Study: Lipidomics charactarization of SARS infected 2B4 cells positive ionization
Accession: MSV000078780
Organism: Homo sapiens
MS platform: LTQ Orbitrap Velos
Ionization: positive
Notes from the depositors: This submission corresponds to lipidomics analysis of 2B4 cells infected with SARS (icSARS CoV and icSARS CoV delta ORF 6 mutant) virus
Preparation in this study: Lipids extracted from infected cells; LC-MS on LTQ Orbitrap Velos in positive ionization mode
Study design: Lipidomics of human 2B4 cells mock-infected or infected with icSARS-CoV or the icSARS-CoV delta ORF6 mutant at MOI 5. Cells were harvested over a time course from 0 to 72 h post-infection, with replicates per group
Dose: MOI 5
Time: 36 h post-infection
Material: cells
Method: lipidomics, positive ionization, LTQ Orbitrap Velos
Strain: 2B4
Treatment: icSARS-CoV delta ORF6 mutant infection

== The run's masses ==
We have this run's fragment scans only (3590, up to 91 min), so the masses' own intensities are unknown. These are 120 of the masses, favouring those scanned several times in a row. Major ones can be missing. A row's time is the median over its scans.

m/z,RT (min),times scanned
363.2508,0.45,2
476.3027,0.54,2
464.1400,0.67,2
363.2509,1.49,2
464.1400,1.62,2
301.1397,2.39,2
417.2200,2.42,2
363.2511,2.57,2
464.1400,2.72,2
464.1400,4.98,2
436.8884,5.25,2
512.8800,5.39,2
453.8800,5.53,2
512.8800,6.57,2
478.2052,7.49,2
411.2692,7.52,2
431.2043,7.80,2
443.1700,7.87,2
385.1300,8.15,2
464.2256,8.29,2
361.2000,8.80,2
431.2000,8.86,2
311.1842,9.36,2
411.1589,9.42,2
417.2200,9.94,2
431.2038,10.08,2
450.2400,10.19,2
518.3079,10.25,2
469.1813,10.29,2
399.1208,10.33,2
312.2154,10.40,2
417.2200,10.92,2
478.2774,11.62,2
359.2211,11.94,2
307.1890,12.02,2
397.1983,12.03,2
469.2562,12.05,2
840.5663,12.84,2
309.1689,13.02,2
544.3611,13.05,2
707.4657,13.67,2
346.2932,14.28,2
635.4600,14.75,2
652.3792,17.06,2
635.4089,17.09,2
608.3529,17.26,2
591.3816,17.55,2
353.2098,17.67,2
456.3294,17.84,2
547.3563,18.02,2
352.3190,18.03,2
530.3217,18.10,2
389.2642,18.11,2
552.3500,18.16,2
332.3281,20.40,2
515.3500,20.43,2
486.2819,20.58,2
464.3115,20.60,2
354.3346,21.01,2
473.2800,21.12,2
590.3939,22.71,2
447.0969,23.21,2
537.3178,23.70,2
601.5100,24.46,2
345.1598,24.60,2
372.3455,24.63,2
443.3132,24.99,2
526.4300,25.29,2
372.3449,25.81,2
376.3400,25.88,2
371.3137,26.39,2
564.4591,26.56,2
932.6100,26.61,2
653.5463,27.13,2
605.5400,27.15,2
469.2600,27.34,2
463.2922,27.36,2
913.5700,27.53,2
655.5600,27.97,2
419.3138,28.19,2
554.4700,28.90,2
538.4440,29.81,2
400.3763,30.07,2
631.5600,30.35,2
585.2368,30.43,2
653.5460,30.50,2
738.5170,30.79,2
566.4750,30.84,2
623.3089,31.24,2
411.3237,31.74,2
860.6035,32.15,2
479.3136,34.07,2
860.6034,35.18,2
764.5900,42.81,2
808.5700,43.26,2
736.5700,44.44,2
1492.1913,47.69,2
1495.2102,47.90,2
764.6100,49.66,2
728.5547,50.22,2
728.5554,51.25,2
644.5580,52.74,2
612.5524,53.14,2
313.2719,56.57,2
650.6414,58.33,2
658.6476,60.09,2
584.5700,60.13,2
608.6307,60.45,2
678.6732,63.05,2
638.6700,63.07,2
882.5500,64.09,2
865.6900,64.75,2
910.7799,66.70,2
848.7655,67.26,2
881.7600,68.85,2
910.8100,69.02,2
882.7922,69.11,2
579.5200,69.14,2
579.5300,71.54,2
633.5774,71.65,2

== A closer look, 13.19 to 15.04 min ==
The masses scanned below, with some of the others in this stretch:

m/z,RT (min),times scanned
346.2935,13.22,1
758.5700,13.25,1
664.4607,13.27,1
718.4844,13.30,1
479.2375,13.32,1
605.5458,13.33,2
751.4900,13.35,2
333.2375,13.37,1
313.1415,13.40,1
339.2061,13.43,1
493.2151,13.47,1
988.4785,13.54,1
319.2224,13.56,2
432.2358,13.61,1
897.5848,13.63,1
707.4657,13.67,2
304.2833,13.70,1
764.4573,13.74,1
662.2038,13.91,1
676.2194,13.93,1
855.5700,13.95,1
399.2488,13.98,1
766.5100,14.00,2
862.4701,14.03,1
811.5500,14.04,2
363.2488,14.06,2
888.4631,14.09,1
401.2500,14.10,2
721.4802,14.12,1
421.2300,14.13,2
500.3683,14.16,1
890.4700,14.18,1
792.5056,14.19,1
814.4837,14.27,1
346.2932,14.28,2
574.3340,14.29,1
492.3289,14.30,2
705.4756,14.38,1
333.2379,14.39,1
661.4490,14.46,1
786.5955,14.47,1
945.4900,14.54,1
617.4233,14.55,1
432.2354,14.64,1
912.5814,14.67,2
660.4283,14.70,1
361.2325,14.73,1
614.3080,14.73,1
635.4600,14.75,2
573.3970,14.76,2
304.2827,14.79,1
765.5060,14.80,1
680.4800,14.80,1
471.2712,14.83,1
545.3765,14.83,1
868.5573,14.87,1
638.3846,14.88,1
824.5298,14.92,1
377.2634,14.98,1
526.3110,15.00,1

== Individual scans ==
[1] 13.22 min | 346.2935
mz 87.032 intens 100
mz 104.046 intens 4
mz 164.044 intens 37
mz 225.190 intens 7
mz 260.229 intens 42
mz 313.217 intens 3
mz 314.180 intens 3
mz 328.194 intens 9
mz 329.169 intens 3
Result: Ion formula C19H40NO4+; adduct and structure open. This scan alone may not settle the call.

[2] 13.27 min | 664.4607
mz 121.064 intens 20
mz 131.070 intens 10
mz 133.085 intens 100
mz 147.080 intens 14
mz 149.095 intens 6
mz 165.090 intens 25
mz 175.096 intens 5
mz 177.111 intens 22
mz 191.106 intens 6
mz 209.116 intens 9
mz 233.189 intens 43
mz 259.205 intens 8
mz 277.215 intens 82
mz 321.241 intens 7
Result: Likely formula C34H62O11 ([M+NH4]+, ion C34H66NO11+). Likely class: Benzene and substituted derivatives.
Peaks:
- 121.064 C8H9O+
- 131.070 C6H11O3+
- 133.085 C6H13O3+
- 147.080 C10H11O+
- 149.095 C10H13O+
- 165.090 C10H13O2+
- 175.096 C8H15O4+
- 177.111 C8H17O4+
- 191.106 C12H15O2+
- 209.116 C12H17O3+
- 233.189 C16H25O+
- 259.205 C18H27O+
- 277.215 C18H29O2+
- 321.241 C20H33O3+
Possible structures for C34H62O11 [M+NH4]+ (probability):
- Oxtoxynol-10, CC(C)(C)CC(C)(C)c1ccc(OCCOCCOCCOCCOCCOCCOCCOCCOCCOCCO)cc1, p=0.47
- CCCCCCCCc1ccc(OCCOCCOCCOCCOCCOCCOCCOCCOCCOCCO)cc1, p=0.09
- CCCCCC(C)(C)c1ccc(OCCOCCOCCOCCOCCOCCOCCOCCOCCOCCO)cc1, p=0.03
- something else, p=0.41

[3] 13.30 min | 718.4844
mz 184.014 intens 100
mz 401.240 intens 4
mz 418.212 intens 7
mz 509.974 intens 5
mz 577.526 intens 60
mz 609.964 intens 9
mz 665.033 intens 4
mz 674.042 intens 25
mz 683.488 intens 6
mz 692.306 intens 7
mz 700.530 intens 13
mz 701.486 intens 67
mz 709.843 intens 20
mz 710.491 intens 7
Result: Best ion formula, uncertain: C41H68NO9+.

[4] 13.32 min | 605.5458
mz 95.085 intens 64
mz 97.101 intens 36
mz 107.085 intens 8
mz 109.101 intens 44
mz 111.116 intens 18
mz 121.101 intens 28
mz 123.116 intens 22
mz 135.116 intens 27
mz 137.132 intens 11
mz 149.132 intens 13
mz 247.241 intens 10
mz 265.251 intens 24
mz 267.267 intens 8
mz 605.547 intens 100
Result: Likely formula C39H74O5 ([M+H-H2O]+, ion C39H73O4+). Likely class: Glycerolipids.
Peaks:
- 95.085 C7H11+
- 97.101 C7H13+
- 107.085 C8H11+
- 109.101 C8H13+
- 111.116 C8H15+
- 121.101 C9H13+
- 123.116 C9H15+
- 135.116 C10H15+
- 137.132 C10H17+
- 149.132 C11H17+
- 247.241 C18H31+
- 265.251 C18H33O+
- 267.267 C18H35O+
- 605.547 C39H73O4+ precursor

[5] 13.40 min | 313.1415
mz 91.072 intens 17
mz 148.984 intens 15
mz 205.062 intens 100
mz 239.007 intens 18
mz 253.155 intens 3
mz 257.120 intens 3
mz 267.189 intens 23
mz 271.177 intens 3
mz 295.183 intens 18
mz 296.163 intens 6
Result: Ion formula C19H21O4+; adduct and structure open. This scan alone may not settle the call. Much of the strong signal is not assigned to this ion.

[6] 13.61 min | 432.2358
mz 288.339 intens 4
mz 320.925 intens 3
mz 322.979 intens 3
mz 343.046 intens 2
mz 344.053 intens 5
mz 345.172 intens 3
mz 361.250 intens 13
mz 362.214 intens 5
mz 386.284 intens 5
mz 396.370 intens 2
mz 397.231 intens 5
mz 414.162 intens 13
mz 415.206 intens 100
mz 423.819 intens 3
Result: Best ion formula, uncertain: C24H34NO6+. This scan alone may not settle the call.

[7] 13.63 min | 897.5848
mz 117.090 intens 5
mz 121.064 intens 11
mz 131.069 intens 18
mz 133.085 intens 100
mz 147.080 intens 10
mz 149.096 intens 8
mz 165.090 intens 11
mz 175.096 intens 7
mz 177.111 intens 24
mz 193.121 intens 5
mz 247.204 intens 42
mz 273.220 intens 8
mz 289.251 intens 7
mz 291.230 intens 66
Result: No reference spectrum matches. No formula scored well. By mass alone: 149.096 C10H13O+, 133.085 C6H13O3+, 121.064 C8H9O+. Commonly read as 133.085 (polyethylene glycol unit), though other structures fit.

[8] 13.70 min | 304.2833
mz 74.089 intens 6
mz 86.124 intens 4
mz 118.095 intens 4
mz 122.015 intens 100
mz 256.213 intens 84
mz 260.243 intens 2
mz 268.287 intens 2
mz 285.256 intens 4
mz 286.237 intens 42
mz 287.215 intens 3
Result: Ion formula C17H38NO3+; adduct and structure open. This scan alone may not settle the call.

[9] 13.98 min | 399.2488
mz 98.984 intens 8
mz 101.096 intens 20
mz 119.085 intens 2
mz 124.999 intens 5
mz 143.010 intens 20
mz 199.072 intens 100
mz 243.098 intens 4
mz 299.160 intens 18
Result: [M+H]+, C18H39O7P, CCCCOCCOP(=O)(OCCOCCCC)OCCOCCCC, Tri(butoxyethyl)phosphate [level 2] Regioisomers cannot be ruled out by MS2. (Organic acids and derivatives > Organic phosphoric acids and derivatives).
Peaks:
- 98.984 H4O4P+
- 101.096 C6H13O+ (piece *CCOCCCC)
- 124.999 C2H6O4P+
- 143.010 C2H8O5P+
- 199.072 C6H16O5P+
- 243.098 C8H20O6P+
- 299.160 C12H28O6P+ (piece *OP(=O)(OCCOCCCC)OCCOCCCC)

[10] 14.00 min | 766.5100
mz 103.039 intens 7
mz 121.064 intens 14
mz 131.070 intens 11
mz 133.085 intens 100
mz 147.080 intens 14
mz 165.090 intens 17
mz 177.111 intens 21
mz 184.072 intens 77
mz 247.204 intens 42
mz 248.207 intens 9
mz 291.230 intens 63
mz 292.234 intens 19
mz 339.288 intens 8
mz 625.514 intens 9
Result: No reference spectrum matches. No formula scored well. By mass alone: 133.085 C6H13O3+, 131.070 C6H11O3+, 121.064 C8H9O+, 103.039 C4H7O3+. Commonly read as 133.085 (polyethylene glycol unit), though other structures fit.

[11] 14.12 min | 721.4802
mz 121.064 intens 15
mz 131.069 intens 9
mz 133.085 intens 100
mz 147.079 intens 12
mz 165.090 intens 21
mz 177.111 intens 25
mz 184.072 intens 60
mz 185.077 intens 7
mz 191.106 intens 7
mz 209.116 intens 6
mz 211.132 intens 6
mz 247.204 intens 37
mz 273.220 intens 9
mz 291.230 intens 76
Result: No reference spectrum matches. No formula scored well. By mass alone: 133.085 C6H13O3+, 121.064 C8H9O+. Commonly read as 133.085 (polyethylene glycol unit), though other structures fit.

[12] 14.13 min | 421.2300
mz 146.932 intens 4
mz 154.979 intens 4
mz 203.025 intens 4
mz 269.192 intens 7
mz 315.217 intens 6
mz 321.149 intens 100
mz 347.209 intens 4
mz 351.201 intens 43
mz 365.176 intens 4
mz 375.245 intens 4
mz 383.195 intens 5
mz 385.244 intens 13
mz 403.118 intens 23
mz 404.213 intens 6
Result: Best ion formula, uncertain: C18H39NaO7P+.

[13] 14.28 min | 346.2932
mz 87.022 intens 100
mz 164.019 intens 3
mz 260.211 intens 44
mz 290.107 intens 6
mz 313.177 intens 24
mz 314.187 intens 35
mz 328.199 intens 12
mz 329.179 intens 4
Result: Best ion formula, uncertain: C19H40NO4+.

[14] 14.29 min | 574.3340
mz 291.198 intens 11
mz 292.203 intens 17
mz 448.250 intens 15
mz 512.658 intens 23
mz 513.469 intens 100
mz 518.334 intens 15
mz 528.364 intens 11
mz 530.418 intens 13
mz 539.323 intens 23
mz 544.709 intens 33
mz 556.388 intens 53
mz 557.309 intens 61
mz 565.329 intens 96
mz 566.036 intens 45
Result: Best ion formula, uncertain: C32H48NO8+. Another ion of the same compound would help confirm this. Much of the strong signal is not assigned to this ion.

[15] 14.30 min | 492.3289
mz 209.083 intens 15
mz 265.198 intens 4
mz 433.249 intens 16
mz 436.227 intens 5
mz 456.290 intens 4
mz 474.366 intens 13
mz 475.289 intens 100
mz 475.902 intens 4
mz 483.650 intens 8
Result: Ion formula C28H46NO6+; adduct and structure open. This scan alone may not settle the call.

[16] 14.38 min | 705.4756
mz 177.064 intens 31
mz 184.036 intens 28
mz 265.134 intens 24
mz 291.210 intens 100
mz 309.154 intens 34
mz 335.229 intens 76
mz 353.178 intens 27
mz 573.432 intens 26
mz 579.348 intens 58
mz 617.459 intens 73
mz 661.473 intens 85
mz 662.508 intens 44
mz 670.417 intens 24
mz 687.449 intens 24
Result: Best ion formula, uncertain: C37H69O12+. This scan alone may not settle the call. Much of the strong signal is not assigned to this ion.

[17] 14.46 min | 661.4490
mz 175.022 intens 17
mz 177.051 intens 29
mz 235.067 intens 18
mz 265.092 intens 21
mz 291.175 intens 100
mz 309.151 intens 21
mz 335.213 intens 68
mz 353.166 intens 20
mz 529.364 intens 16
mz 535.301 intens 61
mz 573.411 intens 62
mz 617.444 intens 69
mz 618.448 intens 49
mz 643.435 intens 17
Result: Best ion formula, uncertain: C35H65O11+. This scan alone may not settle the call. Much of the strong signal is not assigned to this ion.

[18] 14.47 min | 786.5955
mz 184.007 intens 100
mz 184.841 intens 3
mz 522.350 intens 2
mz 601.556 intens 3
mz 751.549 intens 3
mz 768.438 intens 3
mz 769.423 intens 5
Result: Best ion formula, uncertain: C44H85NO8P+.

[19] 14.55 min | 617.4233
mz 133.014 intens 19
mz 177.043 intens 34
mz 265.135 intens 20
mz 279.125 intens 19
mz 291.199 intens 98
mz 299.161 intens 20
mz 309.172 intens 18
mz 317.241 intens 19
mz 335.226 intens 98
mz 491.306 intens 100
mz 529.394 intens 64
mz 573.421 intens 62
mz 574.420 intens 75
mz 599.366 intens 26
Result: Ion formula C33H61O10+; adduct and structure open. This scan alone may not settle the call. Much of the strong signal is not assigned to this ion.

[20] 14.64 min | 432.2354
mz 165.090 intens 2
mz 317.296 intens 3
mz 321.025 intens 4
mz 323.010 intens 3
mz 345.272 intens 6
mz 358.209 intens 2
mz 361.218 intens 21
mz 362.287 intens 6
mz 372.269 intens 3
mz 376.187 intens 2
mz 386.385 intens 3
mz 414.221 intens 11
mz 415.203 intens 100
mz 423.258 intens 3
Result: Best ion formula, uncertain: C24H34NO6+. This scan alone may not settle the call.

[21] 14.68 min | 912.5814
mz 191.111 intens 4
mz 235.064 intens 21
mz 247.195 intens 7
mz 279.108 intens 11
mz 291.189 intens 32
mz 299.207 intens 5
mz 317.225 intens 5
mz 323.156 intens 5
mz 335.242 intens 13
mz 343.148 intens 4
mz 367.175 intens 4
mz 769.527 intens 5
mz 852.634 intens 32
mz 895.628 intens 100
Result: Best ion formula, uncertain: C45H86NO17+. This scan alone may not settle the call. Much of the strong signal is not assigned to this ion.

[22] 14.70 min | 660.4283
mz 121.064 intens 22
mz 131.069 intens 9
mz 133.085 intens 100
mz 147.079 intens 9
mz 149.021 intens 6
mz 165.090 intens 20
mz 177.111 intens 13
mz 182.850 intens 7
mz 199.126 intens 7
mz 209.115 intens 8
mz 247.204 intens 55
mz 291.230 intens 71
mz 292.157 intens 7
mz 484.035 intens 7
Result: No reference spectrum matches. No formula scored well. By mass alone: 133.085 C6H13O3+, 121.064 C8H9O+. Commonly read as 133.085 (polyethylene glycol unit), though other structures fit.

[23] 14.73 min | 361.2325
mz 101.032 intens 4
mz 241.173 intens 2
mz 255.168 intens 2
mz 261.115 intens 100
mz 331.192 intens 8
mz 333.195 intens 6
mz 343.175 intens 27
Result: Best ion formula, uncertain: C20H34NaO4+. Another ion of the same compound would help confirm this. Much of the strong signal is not assigned to this ion.

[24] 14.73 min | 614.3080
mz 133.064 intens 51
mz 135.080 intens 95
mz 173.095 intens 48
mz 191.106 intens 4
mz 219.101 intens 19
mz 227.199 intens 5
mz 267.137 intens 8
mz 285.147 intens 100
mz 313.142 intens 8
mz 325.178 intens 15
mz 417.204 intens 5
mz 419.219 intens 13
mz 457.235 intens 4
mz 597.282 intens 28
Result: [M+NH4]+ of C37H40O7; a weak lead is CC(C)(c1ccc(OCC(O)COc2ccc(Cc3ccc(OCC4CO4)cc3)cc2)cc1)c1ccc(OCC2CO2)cc1 or something close to it.
Peaks:
- 133.064 C9H9O+
- 135.080 C9H11O+
- 173.095 C12H13O+
- 219.101 C13H15O3+
- 227.199 C14H27O2+
- 267.137 C18H19O2+
- 285.147 C18H21O3+
- 313.142 C19H21O4+
- 325.178 C21H25O3+
- 417.204 C27H29O4+
- 419.219 C27H31O4+
- 457.235 C30H33O4+
- 597.282 C37H41O7+

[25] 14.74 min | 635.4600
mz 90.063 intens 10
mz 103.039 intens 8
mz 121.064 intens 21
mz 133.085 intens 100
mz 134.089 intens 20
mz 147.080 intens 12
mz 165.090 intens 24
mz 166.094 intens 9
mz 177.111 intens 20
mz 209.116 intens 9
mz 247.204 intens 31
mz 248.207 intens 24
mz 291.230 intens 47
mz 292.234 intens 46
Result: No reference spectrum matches. Candidate ion formulas, none certain: C36H63N2O7+ 0.48. By mass alone: 133.085 C6H13O3+, 121.064 C8H9O+, 103.039 C4H7O3+. Commonly read as 133.085 (polyethylene glycol unit), though other structures fit.

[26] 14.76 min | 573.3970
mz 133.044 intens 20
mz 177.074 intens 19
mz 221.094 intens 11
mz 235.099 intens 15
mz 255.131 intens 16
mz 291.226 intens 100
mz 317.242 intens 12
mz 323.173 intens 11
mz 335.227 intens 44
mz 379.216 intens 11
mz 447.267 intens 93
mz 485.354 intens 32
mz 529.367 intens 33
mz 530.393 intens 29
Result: Best ion formula, uncertain: C31H57O9+. This scan alone may not settle the call. Much of the strong signal is not assigned to this ion.

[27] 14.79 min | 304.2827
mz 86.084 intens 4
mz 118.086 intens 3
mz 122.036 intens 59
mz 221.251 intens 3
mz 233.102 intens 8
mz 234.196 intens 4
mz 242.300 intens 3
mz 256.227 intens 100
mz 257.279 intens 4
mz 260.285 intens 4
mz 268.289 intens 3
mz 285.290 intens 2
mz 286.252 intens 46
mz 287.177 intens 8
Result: Best ion formula, uncertain: C17H38NO3+.

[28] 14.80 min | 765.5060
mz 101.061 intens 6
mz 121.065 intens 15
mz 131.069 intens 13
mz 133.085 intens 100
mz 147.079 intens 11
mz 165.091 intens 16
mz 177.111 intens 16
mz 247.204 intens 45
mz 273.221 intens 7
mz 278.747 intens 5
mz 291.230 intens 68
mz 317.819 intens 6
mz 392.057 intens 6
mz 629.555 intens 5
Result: Best ion formula, uncertain: C38H73N2O13+.
Peaks:
- 121.065 C8H9O+
- 131.069 C6H11O3+
- 133.085 C6H13O3+
- 147.079 C10H11O+
- 165.091 C10H13O2+
- 177.111 C8H17O4+
- 247.204 C17H27O+
- 273.221 C19H29O+
- 291.230 C19H31O2+

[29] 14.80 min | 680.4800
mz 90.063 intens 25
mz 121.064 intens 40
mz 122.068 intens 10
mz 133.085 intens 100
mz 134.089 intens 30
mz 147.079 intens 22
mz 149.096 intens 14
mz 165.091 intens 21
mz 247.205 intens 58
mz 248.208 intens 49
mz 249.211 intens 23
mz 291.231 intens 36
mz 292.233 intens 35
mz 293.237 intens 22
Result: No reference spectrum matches. No formula scored well. By mass alone: 149.096 C10H13O+, 133.085 C6H13O3+, 121.064 C8H9O+. Commonly read as 133.085 (polyethylene glycol unit), though other structures fit.

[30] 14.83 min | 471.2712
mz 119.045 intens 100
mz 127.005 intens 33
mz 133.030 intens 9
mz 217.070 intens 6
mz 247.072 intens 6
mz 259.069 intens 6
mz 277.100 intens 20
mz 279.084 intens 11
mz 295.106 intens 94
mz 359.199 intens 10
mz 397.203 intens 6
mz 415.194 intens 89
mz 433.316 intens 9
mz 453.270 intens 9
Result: Best ion formula, uncertain: C28H39O6+. This scan alone may not settle the call. Much of the strong signal is not assigned to this ion.

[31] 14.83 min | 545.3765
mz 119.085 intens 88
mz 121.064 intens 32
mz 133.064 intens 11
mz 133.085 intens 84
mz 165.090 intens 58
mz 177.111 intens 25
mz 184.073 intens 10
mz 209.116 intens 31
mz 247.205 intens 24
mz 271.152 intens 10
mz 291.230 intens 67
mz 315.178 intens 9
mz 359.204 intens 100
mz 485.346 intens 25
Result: Likely formula C28H49NO8 ([M+NH4]+, ion C28H53N2O8+).
Peaks:
- 119.085 C9H11+
- 121.064 C8H9O+
- 133.064 C9H9O+
- 165.090 C10H13O2+
- 209.116 C12H17O3+
- 247.205 C17H27O+
- 271.152 C14H23O5+
- 291.230 C19H31O2+
- 315.178 C16H27O6+
- 359.204 C18H31O7+
- 485.346 C27H49O7+
Possible structures for C28H49NO8 [M+NH4]+ (probability):
- CCCCCCCCCc1ccc(OCCOCCOCCOCCOCCOCCOC(N)=O)cc1 (in silico), p=0.16
- something else, p=0.84

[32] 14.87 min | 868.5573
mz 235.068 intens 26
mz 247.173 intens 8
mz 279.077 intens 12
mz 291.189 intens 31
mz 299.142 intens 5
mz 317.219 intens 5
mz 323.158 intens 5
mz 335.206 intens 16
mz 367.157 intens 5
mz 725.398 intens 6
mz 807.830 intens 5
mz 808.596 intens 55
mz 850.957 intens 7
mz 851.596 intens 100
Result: Ion formula C43H82NO16+; adduct and structure open. This scan alone may not settle the call. Much of the strong signal is not assigned to this ion.

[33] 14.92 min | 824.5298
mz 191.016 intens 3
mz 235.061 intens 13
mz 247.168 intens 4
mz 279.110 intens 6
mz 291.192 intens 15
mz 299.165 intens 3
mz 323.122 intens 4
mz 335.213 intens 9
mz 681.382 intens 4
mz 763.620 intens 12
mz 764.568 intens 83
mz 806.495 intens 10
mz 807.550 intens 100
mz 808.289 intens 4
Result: Ion formula C41H78NO15+; adduct and structure open. This scan alone may not settle the call. Much of the strong signal is not assigned to this ion.

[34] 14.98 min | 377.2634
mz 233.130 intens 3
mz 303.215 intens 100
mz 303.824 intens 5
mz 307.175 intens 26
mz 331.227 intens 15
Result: Best ion formula, uncertain: C21H38NaO4+. This scan alone may not settle the call. Much of the strong signal is not assigned to this ion.

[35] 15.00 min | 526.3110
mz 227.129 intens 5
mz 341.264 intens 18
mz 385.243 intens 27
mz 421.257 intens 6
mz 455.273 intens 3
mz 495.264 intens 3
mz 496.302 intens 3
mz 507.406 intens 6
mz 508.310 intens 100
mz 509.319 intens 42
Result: Best ion formula, uncertain: C24H49NO9P+. This scan alone may not settle the call. Much of the strong signal is not assigned to this ion.

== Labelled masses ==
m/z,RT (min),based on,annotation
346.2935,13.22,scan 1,probably C19H40NO4+
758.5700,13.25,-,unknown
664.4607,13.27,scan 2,probably C34H62O11 [M+NH4]+
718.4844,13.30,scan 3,tentatively C41H68NO9+
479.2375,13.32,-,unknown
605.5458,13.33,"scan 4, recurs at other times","probably C39H74O5 [M+H-H2O]+ (perhaps background, or a peak's tail)"
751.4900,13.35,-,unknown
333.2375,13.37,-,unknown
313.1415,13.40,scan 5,probably C19H21O4+ (the spectrum may be mixed)
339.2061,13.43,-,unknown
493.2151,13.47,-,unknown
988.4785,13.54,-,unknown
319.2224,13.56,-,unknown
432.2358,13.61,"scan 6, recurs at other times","tentatively C24H34NO6+ (perhaps background, or a peak's tail)"
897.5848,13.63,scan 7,unknown
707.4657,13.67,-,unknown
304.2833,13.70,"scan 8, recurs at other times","probably C17H38NO3+ (perhaps background, or a peak's tail)"
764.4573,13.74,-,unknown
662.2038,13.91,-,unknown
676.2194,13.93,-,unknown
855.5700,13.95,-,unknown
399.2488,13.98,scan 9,"putatively Tri(butoxyethyl)phosphate, C18H39O7P [M+H]+, usually a lab contaminant"
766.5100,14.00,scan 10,unknown
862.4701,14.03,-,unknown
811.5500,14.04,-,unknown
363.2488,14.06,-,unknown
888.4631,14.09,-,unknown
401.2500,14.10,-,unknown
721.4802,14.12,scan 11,unknown
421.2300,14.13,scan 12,tentatively C18H39NaO7P+
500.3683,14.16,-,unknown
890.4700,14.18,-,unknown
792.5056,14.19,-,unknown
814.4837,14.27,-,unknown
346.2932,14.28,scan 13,tentatively C19H40NO4+
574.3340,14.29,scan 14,tentatively C32H48NO8+ (the spectrum may be mixed)
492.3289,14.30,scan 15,probably C28H46NO6+
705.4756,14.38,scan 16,tentatively C37H69O12+ (the spectrum may be mixed)
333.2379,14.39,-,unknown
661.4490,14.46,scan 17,tentatively C35H65O11+ (the spectrum may be mixed)
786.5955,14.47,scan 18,tentatively C44H85NO8P+
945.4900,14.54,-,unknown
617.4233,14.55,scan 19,probably C33H61O10+ (the spectrum may be mixed)
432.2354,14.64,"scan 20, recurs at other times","tentatively C24H34NO6+ (perhaps background, or a peak's tail)"
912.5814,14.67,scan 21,tentatively C45H86NO17+ (the spectrum may be mixed)
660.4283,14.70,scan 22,unknown
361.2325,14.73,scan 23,tentatively C20H34NaO4+ (the spectrum may be mixed)
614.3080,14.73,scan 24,"tentatively CC(C)(c1ccc(OCC(O)COc2ccc(Cc3ccc(OCC4CO4)cc3)cc2)cc1)c1ccc(OCC2CO2)cc1 or an isomer, C37H40O7 [M+NH4]+"
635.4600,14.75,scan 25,unknown
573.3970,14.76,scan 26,tentatively C31H57O9+ (the spectrum may be mixed)
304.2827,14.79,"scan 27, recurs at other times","tentatively C17H38NO3+ (perhaps background, or a peak's tail)"
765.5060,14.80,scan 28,tentatively C38H73N2O13+
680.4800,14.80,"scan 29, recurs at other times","unknown (perhaps background, or a peak's tail)"
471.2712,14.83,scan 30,tentatively C28H39O6+ (the spectrum may be mixed)
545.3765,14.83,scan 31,probably C28H49NO8 [M+NH4]+
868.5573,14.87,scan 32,probably C43H82NO16+ (the spectrum may be mixed)
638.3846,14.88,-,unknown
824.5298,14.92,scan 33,probably C41H78NO15+ (the spectrum may be mixed)
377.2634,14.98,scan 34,tentatively C21H38NaO4+ (the spectrum may be mixed)
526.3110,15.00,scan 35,tentatively C24H49NO9P+ (the spectrum may be mixed)